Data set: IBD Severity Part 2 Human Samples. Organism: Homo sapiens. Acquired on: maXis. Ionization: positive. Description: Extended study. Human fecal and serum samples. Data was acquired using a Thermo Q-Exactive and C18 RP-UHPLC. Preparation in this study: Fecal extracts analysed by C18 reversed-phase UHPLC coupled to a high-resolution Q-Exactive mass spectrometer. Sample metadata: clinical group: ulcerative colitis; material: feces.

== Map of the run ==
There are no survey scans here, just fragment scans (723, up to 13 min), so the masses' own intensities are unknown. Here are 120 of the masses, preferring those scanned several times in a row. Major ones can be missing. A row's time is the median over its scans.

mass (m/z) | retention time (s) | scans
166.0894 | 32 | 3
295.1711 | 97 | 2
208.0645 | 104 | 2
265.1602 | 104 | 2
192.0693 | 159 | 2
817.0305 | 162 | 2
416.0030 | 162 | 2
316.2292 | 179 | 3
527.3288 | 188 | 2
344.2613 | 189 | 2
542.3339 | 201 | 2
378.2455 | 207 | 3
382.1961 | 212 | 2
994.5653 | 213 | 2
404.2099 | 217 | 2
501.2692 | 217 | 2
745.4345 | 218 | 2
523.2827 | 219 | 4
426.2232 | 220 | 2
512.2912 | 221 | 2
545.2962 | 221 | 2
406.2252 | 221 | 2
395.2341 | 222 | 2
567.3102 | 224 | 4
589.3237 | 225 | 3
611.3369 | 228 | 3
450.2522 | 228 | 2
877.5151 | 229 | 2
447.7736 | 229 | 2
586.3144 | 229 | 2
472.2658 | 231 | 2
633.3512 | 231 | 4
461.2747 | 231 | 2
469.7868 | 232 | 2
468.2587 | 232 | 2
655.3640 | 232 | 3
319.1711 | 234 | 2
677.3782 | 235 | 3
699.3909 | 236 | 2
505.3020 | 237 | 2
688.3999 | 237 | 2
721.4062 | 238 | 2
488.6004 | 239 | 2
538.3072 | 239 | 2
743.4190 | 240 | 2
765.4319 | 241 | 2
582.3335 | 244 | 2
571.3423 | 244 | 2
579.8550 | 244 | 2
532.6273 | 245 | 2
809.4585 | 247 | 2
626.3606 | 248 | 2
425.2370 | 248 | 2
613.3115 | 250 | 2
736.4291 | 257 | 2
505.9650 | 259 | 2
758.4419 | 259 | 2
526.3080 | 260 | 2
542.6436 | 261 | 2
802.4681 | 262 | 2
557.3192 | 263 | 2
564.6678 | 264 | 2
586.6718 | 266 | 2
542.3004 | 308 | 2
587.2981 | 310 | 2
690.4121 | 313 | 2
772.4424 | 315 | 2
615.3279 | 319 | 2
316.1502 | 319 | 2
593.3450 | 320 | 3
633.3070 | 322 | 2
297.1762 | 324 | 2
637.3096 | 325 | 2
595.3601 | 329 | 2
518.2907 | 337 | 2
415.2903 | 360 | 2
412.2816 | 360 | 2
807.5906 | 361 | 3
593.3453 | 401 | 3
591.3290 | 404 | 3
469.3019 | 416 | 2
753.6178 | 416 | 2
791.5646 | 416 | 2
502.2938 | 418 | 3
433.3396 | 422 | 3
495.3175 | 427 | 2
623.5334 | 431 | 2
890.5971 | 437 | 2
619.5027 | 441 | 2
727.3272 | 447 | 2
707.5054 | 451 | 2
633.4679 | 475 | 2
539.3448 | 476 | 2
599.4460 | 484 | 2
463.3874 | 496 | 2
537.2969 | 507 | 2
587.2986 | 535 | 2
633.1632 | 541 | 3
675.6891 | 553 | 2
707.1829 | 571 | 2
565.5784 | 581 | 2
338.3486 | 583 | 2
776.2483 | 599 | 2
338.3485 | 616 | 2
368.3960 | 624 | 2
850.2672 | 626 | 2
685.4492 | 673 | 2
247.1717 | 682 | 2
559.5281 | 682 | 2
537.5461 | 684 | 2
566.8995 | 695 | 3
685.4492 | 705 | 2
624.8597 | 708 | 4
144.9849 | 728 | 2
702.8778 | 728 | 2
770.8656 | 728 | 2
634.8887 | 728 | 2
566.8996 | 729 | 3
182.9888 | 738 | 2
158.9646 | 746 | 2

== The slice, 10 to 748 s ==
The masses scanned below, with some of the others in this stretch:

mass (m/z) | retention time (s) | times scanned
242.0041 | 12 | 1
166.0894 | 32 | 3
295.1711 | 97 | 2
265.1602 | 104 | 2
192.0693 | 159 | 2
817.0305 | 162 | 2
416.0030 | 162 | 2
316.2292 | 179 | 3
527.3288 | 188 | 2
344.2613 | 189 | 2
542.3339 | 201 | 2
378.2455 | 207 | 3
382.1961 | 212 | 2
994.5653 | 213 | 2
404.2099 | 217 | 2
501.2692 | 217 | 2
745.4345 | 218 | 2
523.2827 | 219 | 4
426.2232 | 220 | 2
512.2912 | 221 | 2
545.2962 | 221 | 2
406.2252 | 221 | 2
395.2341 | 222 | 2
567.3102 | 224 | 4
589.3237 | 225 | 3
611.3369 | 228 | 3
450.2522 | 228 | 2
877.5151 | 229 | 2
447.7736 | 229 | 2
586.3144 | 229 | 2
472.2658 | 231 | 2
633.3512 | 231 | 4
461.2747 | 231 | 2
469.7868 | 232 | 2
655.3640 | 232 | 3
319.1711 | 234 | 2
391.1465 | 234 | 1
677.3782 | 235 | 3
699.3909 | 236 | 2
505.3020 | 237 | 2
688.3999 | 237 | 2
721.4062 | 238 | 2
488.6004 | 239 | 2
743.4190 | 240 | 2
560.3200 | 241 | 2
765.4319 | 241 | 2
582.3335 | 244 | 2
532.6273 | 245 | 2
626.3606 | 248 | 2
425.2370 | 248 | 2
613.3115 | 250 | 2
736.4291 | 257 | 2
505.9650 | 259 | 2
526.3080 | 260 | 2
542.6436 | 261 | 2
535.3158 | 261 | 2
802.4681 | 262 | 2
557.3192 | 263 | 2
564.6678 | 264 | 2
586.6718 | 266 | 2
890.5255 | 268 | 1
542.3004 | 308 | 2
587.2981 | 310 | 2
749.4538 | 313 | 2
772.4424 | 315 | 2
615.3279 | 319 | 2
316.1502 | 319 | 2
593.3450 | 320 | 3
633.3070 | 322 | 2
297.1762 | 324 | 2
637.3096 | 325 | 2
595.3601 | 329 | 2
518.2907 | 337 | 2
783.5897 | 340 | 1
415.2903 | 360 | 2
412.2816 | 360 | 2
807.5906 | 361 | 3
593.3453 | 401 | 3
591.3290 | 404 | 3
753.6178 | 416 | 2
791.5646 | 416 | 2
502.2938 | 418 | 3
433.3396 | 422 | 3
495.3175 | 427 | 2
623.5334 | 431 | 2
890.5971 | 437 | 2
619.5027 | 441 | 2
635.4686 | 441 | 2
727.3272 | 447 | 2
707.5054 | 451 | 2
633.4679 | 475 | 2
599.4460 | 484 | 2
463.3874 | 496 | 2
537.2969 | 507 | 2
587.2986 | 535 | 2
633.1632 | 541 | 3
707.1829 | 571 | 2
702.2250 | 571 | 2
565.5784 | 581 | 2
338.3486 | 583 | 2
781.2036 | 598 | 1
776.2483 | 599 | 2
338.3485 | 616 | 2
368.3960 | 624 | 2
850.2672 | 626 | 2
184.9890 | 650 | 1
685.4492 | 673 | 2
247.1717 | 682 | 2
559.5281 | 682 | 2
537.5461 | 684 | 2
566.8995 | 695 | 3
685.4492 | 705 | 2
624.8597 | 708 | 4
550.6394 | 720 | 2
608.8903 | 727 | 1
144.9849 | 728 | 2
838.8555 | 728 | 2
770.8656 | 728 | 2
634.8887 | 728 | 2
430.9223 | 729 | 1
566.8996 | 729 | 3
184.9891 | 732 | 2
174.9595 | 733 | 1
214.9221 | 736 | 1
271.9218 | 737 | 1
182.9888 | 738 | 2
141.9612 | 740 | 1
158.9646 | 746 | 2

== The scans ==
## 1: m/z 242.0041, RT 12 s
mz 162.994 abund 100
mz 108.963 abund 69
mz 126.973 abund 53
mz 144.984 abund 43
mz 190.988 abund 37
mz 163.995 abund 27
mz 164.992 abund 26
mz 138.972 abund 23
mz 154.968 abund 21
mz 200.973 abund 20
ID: Reads as inorganic or metal-containing ion. (p = 0.80)

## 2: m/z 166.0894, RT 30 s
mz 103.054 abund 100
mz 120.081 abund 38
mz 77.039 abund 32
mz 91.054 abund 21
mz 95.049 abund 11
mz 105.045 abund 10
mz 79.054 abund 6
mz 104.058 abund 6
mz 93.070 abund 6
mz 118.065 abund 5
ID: [M+H]+ of C9H11NO2; a weak lead is Phenylalanine, NC(Cc1ccccc1)C(=O)O or something close to it. (p = 0.53).
Assigned peaks: 120.081 = C8H10N+ loss of CH2O2; 118.065 = C8H8N+ loss of CH4O2; 103.054 = C8H7+ loss of CH5NO2; 95.049 = C6H7O+ loss of C3H5NO; 93.070 = C7H9+ loss of C2H3NO2; 91.054 = C7H7+ loss of C2H5NO2; 79.054 = C6H7+ loss of C3H5NO2; 77.039 = C6H5+ loss of C3H7NO2
Ranked candidates for C9H11NO2 [M+H]+: Phenylalanine, NC(Cc1ccccc1)C(=O)O, p=36%; other, p=64%

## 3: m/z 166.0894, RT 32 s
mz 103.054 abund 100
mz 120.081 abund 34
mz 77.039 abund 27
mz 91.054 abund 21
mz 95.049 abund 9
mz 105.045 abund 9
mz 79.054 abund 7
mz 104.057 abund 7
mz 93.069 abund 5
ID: [M+H]+ of C9H11NO2; a weak lead is Phenylalanine, NC(Cc1ccccc1)C(=O)O or something close to it. (p = 0.54).
Assigned peaks: 120.081 = C8H10N+ loss of CH2O2; 103.054 = C8H7+ loss of CH5NO2; 95.049 = C6H7O+ loss of C3H5NO; 93.069 = C7H9+ loss of C2H3NO2; 91.054 = C7H7+ loss of C2H5NO2; 79.054 = C6H7+ loss of C3H5NO2; 77.039 = C6H5+ loss of C3H7NO2
Ranked candidates for C9H11NO2 [M+H]+: Phenylalanine, NC(Cc1ccccc1)C(=O)O, p=36%; other, p=64%

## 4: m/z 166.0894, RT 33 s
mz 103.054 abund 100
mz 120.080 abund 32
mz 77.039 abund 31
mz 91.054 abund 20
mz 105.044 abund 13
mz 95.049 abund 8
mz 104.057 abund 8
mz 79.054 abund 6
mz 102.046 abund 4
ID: [M+H]+ of C9H11NO2; a weak lead is Phenylalanine, NC(Cc1ccccc1)C(=O)O or something close to it. (p = 0.53).
Assigned peaks: 120.080 = C8H10N+ loss of CH2O2; 103.054 = C8H7+ loss of CH5NO2; 95.049 = C6H7O+ loss of C3H5NO; 91.054 = C7H7+ loss of C2H5NO2; 79.054 = C6H7+ loss of C3H5NO2; 77.039 = C6H5+ loss of C3H7NO2
Ranked candidates for C9H11NO2 [M+H]+: Phenylalanine, NC(Cc1ccccc1)C(=O)O, p=36%; other, p=64%

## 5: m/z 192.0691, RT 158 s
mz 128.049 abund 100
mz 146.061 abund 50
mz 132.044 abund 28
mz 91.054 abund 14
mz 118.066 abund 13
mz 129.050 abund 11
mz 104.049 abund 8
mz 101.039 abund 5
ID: Reads as calcium adduct ion (CaC7H12N4+). (p = 0.59)

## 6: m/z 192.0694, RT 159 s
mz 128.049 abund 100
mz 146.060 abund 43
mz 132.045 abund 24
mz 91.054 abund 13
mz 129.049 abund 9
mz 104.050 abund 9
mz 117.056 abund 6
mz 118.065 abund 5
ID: Reads as calcium adduct ion (CaC7H12N4+). (p = 0.59)

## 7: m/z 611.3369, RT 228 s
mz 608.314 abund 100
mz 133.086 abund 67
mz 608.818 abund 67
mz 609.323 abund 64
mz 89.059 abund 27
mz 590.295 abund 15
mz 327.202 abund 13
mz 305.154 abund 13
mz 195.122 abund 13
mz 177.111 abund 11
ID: Ion formula probably C33H45N4O7+. What was isolated is the M+2 isotope of that ion. (p = 0.63)

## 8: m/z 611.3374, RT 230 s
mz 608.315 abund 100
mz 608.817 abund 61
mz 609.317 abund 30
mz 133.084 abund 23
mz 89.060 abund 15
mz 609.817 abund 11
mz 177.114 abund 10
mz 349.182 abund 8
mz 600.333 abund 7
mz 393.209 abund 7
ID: Ion formula probably C33H45N4O7+. What was isolated is the M+2 isotope of that ion.

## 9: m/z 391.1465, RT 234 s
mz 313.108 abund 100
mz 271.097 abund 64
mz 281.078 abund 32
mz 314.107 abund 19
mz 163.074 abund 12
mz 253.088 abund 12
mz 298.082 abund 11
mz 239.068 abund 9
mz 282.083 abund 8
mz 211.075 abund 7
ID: Reads as metal adduct ion. (p = 0.56)

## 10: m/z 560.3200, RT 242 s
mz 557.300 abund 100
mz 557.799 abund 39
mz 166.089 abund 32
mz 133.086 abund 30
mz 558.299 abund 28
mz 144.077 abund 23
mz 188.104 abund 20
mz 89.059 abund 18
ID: Ion formula probably C29H47NNaO8+. This ion alone may not settle the call.

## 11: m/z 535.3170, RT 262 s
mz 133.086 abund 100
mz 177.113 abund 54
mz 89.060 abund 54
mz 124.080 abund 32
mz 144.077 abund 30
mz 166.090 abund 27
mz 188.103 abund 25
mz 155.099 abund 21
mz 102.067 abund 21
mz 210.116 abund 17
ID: Ion formula probably C30H44N2NaO5+. This ion alone may not settle the call. (p = 0.60).
Assigned peaks: 188.103 = C10H15NNaO+; 144.077 = C8H11NNa+

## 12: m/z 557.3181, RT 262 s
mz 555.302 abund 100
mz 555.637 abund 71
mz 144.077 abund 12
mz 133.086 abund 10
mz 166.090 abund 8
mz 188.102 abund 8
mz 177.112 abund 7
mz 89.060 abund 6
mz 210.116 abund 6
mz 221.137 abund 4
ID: Ion formula probably C30H46NaO8+.

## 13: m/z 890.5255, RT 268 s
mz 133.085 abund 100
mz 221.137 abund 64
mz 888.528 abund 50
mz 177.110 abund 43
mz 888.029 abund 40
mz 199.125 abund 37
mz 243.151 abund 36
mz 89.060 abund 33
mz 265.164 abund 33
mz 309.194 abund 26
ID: Ion formula probably C47H69N8O9+. What was isolated is the M+1 isotope of that ion. (p = 0.54)

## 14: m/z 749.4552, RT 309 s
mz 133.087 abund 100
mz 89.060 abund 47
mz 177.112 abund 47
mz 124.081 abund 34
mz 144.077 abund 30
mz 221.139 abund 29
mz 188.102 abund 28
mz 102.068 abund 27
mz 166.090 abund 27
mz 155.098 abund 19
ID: Ion formula probably C34H69O17+. This ion alone may not settle the call. (p = 0.56).
Assigned peaks: 221.139 = C10H21O5+; 89.060 = C4H9O2+

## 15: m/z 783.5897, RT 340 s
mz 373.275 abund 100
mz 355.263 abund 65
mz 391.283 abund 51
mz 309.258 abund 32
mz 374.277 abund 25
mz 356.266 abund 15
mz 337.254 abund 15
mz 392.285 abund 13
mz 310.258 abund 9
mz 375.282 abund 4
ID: Ion formula probably C48H79O8+. This scan alone may not settle the call. (p = 0.52).
Assigned peaks: 391.283 = C24H39O4+; 373.275 = C24H37O3+; 355.263 = C24H35O2+; 309.258 = C23H33+
Ranked candidates for C48H78O8 [M+H]+: CC(CCC(=O)O)C1CCC2C3C(O)CC4CC(OC(=O)CCC(C)C5CCC6C7C(O)CC8CC(O)CCC8(C)C7CC(O)C56C)CCC4(C)C3CCC12C, p=17%; CC(CCC(=O)OC1CCC2(C)C(C1)CC(O)C1C2CC(O)C2(C)C(C(C)CCC(=O)O)CCC12)C1CCC2C3CCC4CC(O)CCC4(C)C3CC(O)C12C, p=4%; CC(CCC(=O)OC1CCC2(C)C(C1)CC(O)C1C2CC(O)C2(C)C(C(C)CCC(=O)O)CCC12)C1CCC2C3C(O)CC4CC(O)CCC4(C)C3CCC12C, p=3%; other, p=76%

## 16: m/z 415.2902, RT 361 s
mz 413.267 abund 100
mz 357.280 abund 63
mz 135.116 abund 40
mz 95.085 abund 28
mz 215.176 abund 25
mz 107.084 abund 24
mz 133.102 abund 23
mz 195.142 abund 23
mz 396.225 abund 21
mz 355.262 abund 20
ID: Ion formula probably C26H39O4+. May be an in-source fragment. (p = 0.73).
Assigned peaks: 357.280 = C24H37O2+ loss of C2H2O2; 355.262 = C24H35O2+ loss of C2H4O2; 215.176 = C16H23+; 135.116 = C10H15+; 107.084 = C8H11+; 95.085 = C7H11+

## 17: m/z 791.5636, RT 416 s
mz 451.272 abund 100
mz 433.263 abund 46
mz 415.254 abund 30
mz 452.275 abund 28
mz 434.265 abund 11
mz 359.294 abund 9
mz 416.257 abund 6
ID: Composition C48H80KO6+; not identified further. This ion alone may not settle the call. Much of the strong signal is not assigned to this ion.

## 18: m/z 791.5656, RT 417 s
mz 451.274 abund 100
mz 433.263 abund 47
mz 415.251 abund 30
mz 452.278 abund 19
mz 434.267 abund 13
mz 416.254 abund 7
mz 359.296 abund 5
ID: Composition C48H80KO6+; not identified further. This ion alone may not settle the call. Much of the strong signal is not assigned to this ion.

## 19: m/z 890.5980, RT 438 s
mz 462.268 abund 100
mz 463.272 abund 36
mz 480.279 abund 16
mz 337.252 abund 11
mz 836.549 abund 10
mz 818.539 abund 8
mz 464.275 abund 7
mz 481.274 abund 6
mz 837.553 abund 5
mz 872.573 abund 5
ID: [M+H]+ of C50H83NO10S; a weak lead is CC(CCC(=O)OC1CCC2(C)C(C1)CC(O)C1C2CC(O)C2(C)C(C(C)CCC(=O)NCCS(=O)(=O)O)CCC12)C1CCC2C3C(O)CC4CC(O)CCC4(C)C3CCC12C or something close to it. (p = 0.50).
Assigned peaks: 872.573 = C50H82NO9S+ loss of H2O; 837.553 = C47H81O10S+ loss of C3H3N; 836.549 = C50H78NO7S+ loss of 3 H2O; 818.539 = C50H76NO6S+

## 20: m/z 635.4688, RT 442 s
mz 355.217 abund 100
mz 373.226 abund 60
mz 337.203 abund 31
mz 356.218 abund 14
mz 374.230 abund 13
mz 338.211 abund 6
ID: Ion formula probably C36H68KO6+. This ion alone may not settle the call. Much of the strong signal is not assigned to this ion.

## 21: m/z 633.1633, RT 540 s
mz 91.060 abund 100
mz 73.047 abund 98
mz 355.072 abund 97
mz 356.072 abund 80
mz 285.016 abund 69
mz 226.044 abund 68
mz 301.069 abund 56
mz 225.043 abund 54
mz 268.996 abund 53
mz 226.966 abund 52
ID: Reads as siloxane background ion. This scan alone may not settle the call. (p = 0.93)

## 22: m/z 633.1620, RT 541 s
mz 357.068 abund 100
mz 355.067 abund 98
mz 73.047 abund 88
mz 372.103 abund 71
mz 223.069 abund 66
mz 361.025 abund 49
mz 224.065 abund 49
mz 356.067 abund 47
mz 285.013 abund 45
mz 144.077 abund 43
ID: Reads as siloxane background ion. This scan alone may not settle the call. (p = 0.93)

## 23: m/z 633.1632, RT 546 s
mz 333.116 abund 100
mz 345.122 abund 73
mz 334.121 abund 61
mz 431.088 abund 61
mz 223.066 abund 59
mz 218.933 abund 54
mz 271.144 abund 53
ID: Reads as siloxane background ion. This scan alone may not settle the call. (p = 0.93)

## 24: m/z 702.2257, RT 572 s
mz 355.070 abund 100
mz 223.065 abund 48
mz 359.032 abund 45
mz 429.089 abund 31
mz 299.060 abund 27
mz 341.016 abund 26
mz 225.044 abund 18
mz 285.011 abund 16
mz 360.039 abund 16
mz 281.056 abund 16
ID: Reads as siloxane background ion. (p = 0.95)

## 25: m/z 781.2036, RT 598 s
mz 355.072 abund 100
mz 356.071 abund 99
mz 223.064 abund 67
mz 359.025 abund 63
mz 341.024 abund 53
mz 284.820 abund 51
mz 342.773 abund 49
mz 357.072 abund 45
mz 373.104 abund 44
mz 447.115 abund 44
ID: Reads as siloxane background ion. This scan alone may not settle the call. (p = 0.93)

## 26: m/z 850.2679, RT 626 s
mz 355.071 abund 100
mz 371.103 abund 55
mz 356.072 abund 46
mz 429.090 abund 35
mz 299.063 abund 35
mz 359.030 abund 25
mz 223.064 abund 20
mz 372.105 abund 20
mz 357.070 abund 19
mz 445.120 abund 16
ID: Reads as siloxane background ion. (p = 0.95)

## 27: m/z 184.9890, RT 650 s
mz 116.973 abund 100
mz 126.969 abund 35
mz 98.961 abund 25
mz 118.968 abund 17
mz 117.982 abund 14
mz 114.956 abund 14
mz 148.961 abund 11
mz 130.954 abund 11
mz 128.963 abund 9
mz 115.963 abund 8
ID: Reads as inorganic or metal-containing ion. (p = 0.80)

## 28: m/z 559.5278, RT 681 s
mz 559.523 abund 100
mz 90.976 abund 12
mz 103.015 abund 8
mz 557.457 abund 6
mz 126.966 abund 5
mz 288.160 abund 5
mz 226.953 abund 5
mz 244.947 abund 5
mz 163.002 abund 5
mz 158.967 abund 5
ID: Reads as inorganic or metal-containing ion. This scan alone may not settle the call. (p = 0.71)

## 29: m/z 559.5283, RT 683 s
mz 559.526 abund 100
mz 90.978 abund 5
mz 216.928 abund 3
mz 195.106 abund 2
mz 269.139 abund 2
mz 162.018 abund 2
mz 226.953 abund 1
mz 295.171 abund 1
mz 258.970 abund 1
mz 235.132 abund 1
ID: Reads as inorganic or metal-containing ion. This scan alone may not settle the call. (p = 0.61)

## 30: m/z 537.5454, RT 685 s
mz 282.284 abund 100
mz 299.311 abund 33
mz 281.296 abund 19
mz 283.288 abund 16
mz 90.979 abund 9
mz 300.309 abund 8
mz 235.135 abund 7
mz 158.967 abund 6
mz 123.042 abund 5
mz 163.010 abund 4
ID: Composition C34H69N2O2+; not identified further. Much of the strong signal is not assigned to this ion.

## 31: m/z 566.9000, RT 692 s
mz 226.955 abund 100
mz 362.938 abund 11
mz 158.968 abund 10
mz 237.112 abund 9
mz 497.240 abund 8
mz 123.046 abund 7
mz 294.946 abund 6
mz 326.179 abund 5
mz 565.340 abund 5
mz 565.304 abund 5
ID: Reads as inorganic or metal-containing ion. This scan alone may not settle the call. (p = 0.72)

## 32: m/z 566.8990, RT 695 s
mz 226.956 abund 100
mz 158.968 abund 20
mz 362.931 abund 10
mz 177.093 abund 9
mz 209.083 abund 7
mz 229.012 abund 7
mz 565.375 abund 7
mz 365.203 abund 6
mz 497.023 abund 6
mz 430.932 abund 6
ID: Reads as inorganic or metal-containing ion. This scan alone may not settle the call. (p = 0.58)

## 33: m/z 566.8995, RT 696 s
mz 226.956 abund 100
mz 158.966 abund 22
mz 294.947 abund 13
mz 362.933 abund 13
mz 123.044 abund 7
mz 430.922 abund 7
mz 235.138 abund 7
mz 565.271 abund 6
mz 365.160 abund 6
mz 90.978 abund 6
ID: Reads as inorganic or metal-containing ion. This scan alone may not settle the call. (p = 0.72)

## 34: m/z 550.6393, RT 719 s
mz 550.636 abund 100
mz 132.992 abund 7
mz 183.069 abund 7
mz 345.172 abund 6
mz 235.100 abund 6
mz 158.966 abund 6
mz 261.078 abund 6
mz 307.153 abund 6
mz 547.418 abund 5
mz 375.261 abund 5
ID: Reads as inorganic or metal-containing ion. This scan alone may not settle the call. (p = 0.70)

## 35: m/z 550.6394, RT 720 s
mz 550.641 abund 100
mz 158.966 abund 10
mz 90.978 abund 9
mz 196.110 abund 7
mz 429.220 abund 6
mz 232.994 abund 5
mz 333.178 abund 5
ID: Reads as inorganic or metal-containing ion. This scan alone may not settle the call. (p = 0.77)

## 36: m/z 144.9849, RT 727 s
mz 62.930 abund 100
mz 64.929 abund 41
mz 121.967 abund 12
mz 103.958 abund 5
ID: Reads as inorganic or metal-containing ion. (p = 0.80)

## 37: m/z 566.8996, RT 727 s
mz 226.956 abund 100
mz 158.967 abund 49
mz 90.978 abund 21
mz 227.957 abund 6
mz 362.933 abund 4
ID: Reads as inorganic or metal-containing ion. (p = 0.80)

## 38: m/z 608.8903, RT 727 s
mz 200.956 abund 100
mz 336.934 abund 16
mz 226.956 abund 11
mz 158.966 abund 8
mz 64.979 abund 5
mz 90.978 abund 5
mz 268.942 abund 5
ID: Reads as inorganic or metal-containing ion. (p = 0.80)

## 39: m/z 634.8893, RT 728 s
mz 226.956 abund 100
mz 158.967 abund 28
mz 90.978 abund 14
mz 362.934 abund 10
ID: Reads as inorganic or metal-containing ion. (p = 0.80)

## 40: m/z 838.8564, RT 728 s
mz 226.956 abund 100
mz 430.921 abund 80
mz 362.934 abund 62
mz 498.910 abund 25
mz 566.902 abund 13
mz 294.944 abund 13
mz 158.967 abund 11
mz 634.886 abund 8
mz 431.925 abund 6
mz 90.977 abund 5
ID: Reads as salt cluster ion (C12H8O20F6Na11+). (p = 0.89)

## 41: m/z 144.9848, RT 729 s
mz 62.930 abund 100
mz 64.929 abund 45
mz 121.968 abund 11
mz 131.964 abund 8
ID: Reads as inorganic or metal-containing ion. (p = 0.80)

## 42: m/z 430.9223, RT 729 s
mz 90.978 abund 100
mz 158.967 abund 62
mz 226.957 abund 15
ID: Reads as inorganic or metal-containing ion. (p = 0.80)

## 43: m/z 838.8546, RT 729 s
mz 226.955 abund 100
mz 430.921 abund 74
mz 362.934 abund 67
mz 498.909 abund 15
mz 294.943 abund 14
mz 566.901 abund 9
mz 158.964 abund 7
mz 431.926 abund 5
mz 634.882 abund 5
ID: Reads as salt cluster ion (C12H8O20F6Na11+). (p = 0.89)

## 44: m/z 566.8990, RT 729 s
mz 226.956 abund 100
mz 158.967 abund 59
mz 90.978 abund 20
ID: Reads as inorganic or metal-containing ion. (p = 0.80)

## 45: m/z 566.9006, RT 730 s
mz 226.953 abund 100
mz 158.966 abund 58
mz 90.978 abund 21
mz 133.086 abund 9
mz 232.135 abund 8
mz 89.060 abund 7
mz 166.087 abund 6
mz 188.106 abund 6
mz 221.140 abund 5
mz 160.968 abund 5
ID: Reads as inorganic or metal-containing ion. (p = 0.80)

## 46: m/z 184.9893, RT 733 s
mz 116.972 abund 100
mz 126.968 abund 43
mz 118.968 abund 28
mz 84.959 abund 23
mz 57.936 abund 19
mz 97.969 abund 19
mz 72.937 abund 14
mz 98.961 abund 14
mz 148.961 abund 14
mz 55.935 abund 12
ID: Reads as inorganic or metal-containing ion. (p = 0.80)

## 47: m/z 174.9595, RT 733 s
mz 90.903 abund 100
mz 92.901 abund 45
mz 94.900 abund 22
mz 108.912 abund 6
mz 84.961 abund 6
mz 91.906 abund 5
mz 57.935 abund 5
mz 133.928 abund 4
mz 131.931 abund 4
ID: Reads as inorganic or metal-containing ion. (p = 0.80)

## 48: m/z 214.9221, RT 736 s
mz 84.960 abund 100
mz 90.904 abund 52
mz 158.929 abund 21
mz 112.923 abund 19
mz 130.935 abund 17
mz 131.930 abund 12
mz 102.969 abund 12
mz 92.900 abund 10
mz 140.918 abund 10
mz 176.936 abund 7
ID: Reads as inorganic or metal-containing ion. (p = 0.80)

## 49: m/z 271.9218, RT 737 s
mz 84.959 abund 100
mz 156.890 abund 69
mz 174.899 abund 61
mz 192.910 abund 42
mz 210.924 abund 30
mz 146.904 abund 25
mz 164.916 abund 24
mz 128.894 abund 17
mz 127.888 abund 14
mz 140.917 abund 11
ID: Reads as inorganic or metal-containing ion. (p = 0.80)

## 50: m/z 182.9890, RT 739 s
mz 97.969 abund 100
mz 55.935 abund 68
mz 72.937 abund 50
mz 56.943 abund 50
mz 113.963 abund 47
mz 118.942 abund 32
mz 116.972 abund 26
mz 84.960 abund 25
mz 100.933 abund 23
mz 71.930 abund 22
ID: Reads as inorganic or metal-containing ion. (p = 0.80)

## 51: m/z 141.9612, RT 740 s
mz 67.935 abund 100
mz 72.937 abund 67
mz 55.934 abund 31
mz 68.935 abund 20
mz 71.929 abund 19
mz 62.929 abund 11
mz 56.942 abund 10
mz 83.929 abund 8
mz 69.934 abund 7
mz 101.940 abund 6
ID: Reads as inorganic or metal-containing ion. (p = 0.80)

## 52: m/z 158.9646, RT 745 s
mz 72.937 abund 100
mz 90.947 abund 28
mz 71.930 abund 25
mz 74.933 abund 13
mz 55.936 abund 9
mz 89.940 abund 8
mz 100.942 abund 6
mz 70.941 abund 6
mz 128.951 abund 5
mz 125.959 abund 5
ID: Reads as salt cluster ion. (p = 0.80)

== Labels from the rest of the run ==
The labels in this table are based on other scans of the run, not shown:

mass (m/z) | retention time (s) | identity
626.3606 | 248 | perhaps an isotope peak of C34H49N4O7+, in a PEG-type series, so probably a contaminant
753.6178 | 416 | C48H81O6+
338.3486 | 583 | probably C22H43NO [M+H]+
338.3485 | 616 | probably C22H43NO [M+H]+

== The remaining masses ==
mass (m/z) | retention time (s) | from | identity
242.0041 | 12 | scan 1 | probably an inorganic or metal-containing ion
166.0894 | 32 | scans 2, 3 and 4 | tentatively Phenylalanine or an isomer, C9H11NO2 [M+H]+
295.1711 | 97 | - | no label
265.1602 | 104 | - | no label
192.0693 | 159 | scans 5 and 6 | probably a calcium adduct ion
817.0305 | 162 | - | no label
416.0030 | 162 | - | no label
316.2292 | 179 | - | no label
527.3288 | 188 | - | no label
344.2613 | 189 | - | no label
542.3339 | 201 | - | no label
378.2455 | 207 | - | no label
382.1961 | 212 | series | likely a PEG-type polymer or detergent, one of a series with steps of C2H4O
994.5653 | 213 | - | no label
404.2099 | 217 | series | likely a PEG-type polymer or detergent, one of a series with steps of C2H4O
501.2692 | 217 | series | likely a PEG-type polymer or detergent, one of a series with steps of C2H4O
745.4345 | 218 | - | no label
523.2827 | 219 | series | likely a PEG-type polymer or detergent, one of a series with steps of C2H4O
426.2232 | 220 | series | likely a PEG-type polymer or detergent, one of a series with steps of C2H4O
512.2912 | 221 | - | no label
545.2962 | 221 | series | likely a PEG-type polymer or detergent, one of a series with steps of C2H4O
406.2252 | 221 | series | likely a PEG-type polymer or detergent, one of a series with steps of C2H4O
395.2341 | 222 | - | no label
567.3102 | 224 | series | likely a PEG-type polymer or detergent, one of a series with steps of C2H4O
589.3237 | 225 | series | likely a PEG-type polymer or detergent, one of a series with steps of C2H4O
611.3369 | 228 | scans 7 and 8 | perhaps an isotope peak of C33H45N4O7+, in a PEG-type series, so probably a contaminant
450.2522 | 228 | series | likely a PEG-type polymer or detergent, one of a series with steps of C2H4O
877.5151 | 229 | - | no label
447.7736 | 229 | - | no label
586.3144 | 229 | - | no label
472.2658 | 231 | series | likely a PEG-type polymer or detergent, one of a series with steps of C2H4O
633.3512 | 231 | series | likely a PEG-type polymer or detergent, one of a series with steps of C2H4O
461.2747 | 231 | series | likely a PEG-type polymer or detergent, one of a series with steps of C2H4O
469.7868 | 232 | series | likely a PEG-type polymer or detergent, one of a series with steps of C2H4O
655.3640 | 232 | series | likely a PEG-type polymer or detergent, one of a series with steps of C2H4O
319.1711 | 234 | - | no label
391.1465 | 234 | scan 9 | probably a metal adduct ion
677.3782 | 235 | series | likely a PEG-type polymer or detergent, one of a series with steps of C2H4O
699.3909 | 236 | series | likely a PEG-type polymer or detergent, one of a series with steps of C2H4O
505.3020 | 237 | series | likely a PEG-type polymer or detergent, one of a series with steps of C2H4O
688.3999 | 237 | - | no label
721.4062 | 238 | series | likely a PEG-type polymer or detergent, one of a series with steps of C2H4O
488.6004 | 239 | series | likely a PEG-type polymer or detergent, one of a series with steps of C2H4O
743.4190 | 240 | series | likely a PEG-type polymer or detergent, one of a series with steps of C2H4O
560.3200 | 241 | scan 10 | tentatively C29H47NNaO8+, in a PEG-type series, so probably a contaminant
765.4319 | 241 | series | likely a PEG-type polymer or detergent, one of a series with steps of C2H4O
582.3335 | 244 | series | likely a PEG-type polymer or detergent, one of a series with steps of C2H4O
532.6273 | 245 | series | likely a PEG-type polymer or detergent, one of a series with steps of C2H4O
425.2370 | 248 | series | likely a PEG-type polymer or detergent, one of a series with steps of C2H4O
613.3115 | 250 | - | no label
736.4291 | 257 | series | likely a PEG-type polymer or detergent, one of a series with steps of C2H4O
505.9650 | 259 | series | likely a PEG-type polymer or detergent, one of a series with steps of C2H4O
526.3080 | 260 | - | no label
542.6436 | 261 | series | likely a PEG-type polymer or detergent, one of a series with steps of C2H4O
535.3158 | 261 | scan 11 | tentatively C30H44N2NaO5+
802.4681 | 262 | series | likely a PEG-type polymer or detergent, one of a series with steps of C2H4O
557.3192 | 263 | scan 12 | tentatively C30H46NaO8+, in a PEG-type series, so probably a contaminant
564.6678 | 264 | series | likely a PEG-type polymer or detergent, one of a series with steps of C2H4O
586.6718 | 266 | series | likely a PEG-type polymer or detergent, one of a series with steps of C2H4O
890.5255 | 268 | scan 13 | perhaps an isotope peak of C47H69N8O9+, in a PEG-type series, so probably a contaminant
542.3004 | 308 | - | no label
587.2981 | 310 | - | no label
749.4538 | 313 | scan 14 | tentatively C34H69O17+
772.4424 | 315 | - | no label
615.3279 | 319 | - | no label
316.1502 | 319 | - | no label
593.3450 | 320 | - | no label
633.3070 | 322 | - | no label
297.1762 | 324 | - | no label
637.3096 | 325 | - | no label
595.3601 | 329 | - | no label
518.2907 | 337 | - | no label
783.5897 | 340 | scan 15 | tentatively C48H79O8+
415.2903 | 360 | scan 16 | tentatively C26H39O4+
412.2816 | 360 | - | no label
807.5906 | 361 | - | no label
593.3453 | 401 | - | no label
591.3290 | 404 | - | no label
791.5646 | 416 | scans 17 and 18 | probably C48H80KO6+ (the spectrum may be mixed)
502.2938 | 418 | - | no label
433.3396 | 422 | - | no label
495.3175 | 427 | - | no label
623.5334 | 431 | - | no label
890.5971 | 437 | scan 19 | tentatively CC(CCC(=O)OC1CCC2(C)C(C1)CC(O)C1C2CC(O)C2(C)C(C(C)CCC(=O)NCCS(=O)(=O)O)CCC12)C1CCC2C3C(O)CC4CC(O)CCC4(C)C3CCC12C or an isomer, C50H83NO10S [M+H]+
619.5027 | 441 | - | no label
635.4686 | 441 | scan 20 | tentatively C36H68KO6+ (the spectrum may be mixed)
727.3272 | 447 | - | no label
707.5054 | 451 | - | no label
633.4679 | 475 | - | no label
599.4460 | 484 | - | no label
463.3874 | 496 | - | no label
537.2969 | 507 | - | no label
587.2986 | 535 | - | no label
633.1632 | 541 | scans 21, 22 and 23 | probably a siloxane background ion
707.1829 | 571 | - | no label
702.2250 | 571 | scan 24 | probably a siloxane background ion
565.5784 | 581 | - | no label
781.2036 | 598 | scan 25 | probably a siloxane background ion
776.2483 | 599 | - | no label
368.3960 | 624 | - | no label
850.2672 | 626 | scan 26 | probably a siloxane background ion
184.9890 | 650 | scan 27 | probably an inorganic or metal-containing ion
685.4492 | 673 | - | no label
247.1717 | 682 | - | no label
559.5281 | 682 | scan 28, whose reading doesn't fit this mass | no label
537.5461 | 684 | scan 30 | probably C34H69N2O2+ (the spectrum may be mixed)
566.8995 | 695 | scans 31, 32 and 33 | probably an inorganic or metal-containing ion
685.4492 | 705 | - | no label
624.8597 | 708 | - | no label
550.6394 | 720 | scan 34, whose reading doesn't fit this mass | no label
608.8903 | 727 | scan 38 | probably an inorganic or metal-containing ion
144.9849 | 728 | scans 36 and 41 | probably an inorganic or metal-containing ion
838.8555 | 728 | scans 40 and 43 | probably a salt cluster ion
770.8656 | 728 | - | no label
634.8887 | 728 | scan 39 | probably an inorganic or metal-containing ion
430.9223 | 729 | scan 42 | probably an inorganic or metal-containing ion
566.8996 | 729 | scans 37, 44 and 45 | probably an inorganic or metal-containing ion
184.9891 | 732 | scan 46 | probably an inorganic or metal-containing ion
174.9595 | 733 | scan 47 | probably an inorganic or metal-containing ion
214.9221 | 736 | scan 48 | probably an inorganic or metal-containing ion
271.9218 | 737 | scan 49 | probably an inorganic or metal-containing ion
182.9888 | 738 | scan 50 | probably an inorganic or metal-containing ion
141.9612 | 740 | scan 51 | probably an inorganic or metal-containing ion
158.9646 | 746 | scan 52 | probably a salt cluster ion